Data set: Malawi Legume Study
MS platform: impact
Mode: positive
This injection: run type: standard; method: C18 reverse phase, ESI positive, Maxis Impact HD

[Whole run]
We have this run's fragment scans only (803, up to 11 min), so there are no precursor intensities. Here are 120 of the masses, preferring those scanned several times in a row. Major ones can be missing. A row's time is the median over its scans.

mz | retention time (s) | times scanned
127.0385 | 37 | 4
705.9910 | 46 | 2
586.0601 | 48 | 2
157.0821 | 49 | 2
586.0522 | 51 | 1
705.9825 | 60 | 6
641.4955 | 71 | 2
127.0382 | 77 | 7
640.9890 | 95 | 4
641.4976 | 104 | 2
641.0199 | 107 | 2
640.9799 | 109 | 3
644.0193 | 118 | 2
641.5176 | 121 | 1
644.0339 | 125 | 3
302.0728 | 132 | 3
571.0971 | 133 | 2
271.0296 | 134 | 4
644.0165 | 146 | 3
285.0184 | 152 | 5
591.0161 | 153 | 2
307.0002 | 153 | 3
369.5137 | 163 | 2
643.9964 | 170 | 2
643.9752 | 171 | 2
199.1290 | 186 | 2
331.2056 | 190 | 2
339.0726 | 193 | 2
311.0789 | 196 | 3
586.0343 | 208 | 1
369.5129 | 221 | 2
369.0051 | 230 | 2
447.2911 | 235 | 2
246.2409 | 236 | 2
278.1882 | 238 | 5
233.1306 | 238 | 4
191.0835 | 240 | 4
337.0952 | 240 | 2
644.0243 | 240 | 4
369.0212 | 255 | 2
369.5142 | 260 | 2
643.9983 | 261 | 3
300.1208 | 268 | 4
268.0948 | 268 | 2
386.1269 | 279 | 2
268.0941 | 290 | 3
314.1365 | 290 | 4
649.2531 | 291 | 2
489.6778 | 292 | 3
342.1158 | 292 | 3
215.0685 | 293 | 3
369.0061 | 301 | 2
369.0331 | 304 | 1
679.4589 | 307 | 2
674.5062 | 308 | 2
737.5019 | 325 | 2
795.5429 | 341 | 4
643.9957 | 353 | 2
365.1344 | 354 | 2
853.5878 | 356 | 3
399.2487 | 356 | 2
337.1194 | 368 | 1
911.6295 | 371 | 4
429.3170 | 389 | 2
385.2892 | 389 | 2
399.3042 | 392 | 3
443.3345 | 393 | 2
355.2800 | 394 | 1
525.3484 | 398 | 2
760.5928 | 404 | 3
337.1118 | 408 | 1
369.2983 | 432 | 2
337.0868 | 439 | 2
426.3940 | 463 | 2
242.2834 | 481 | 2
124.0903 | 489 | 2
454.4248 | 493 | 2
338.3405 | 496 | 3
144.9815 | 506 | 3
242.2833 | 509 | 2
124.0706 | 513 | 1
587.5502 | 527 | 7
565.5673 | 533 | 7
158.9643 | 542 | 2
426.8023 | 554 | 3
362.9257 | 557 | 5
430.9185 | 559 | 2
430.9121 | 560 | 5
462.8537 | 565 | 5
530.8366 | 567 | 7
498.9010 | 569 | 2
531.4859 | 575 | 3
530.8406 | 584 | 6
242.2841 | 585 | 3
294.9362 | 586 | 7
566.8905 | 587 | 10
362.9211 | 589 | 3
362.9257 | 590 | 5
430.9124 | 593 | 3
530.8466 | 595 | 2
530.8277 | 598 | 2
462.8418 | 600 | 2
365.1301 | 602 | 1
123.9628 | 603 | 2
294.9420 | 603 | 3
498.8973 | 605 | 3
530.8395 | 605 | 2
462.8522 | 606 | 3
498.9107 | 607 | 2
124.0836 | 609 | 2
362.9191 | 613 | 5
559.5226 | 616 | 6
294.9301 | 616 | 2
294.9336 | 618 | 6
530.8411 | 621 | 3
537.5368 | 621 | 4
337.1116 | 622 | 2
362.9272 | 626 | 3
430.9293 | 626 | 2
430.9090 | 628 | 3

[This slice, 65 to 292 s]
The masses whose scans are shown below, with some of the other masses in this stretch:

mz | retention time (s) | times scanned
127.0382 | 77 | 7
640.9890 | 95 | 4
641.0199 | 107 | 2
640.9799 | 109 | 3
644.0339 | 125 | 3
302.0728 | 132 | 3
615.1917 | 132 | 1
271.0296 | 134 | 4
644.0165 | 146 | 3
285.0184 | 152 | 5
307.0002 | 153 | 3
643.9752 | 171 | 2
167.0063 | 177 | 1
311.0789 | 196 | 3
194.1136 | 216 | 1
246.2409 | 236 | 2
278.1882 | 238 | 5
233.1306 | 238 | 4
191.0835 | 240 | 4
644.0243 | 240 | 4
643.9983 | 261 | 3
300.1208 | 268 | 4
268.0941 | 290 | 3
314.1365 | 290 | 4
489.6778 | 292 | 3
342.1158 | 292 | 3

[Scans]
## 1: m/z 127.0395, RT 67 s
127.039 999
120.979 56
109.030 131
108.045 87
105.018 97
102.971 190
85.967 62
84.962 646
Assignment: Ion formula probably C6H7O3+. This scan alone may not settle the call.

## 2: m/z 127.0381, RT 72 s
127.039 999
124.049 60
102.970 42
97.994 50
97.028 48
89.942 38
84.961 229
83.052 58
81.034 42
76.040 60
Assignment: Precursor loses CH2O to 97.028, CH2O2 to 81.034.

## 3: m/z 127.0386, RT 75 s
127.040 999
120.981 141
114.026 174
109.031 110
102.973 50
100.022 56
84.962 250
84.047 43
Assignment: Ion formula probably C6H7O3+. This scan alone may not settle the call.

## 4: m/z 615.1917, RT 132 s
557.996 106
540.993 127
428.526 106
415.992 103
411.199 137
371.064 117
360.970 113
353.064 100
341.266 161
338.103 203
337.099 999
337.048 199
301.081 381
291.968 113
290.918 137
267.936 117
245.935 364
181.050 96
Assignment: Ion formula probably C27H35O16+.

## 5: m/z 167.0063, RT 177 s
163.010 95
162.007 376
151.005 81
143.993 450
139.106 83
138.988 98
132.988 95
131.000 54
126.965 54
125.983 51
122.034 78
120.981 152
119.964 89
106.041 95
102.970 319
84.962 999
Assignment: Reads as inorganic or metal-containing ion. Confidence 0.80.

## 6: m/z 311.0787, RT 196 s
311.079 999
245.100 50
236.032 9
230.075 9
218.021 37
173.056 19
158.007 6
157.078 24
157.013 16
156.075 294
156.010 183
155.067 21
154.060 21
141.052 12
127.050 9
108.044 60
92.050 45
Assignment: [M+H]+ of C12H14N4O4S, probably Sulfadimethoxine, COc1cc(NS(=O)(=O)c2ccc(N)cc2)nc(OC)n1.

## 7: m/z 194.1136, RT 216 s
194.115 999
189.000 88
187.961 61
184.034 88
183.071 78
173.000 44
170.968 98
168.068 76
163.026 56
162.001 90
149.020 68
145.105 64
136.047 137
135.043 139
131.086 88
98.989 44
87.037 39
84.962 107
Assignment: Ion formula probably C9H17NNaO2+. This scan alone may not settle the call.

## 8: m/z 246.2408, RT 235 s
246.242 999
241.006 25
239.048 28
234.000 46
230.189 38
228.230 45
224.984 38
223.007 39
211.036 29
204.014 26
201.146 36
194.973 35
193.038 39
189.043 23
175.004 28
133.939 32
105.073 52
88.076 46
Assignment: Ion formula probably C14H32NO2+. This scan alone may not settle the call.

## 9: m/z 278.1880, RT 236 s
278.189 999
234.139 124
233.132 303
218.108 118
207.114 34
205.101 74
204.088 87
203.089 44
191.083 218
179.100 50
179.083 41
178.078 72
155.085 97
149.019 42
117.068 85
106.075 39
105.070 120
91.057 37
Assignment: Ion formula probably C20H24N+. This scan alone may not settle the call. Confidence 0.72.
Peak formulas, by exact mass:
105.070: C8H9+
155.085: C12H11+
205.101: C16H13+
233.132: C18H17+
278.189: C20H24N+ precursor

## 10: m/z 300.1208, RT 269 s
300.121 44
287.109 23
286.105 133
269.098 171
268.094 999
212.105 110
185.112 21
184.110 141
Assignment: Precursor loses CH4O to 268.094. Ranked ion formulas (unconfirmed): C10H23NO7P+ 0.37; C15H19NNaO4+ 0.09.

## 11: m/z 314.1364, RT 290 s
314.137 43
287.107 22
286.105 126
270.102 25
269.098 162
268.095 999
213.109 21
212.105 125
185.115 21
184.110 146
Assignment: Ion formula probably C18H20NO4+. This scan alone may not settle the call.

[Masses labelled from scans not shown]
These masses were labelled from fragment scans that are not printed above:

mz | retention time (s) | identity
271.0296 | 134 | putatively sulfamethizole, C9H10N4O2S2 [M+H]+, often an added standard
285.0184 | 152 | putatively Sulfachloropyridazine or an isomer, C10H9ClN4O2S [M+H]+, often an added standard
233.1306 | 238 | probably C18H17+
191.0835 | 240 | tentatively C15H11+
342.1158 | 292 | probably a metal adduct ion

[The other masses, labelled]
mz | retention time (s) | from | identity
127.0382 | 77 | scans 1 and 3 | tentatively C6H7O3+
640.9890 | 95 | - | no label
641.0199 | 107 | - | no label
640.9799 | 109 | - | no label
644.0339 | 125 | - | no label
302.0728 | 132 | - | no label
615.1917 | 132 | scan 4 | tentatively C27H35O16+
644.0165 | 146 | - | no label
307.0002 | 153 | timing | probably [M+Na]+ of the molecule that gives 285.0184 (putatively Sulfachloropyridazine or an isomer), often an added standard
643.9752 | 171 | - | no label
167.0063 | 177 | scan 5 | probably an inorganic or metal-containing ion
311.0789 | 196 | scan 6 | likely Sulfadimethoxine, C12H14N4O4S [M+H]+, often an added standard
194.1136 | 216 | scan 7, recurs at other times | tentatively C9H17NNaO2+ (perhaps background, or a peak's tail)
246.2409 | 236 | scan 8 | tentatively C14H32NO2+
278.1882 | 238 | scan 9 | tentatively C20H24N+
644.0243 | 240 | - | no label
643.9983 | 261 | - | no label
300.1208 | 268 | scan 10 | no label
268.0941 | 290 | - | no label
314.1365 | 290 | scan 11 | tentatively C18H20NO4+
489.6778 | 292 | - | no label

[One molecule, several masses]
- At 152 s, 2 masses probably come from one molecule, putatively Sulfachloropyridazine or an isomer (C10H9ClN4O2S), often an added standard: 285.0184 [M+H]+ and 307.0002 [M+Na]+.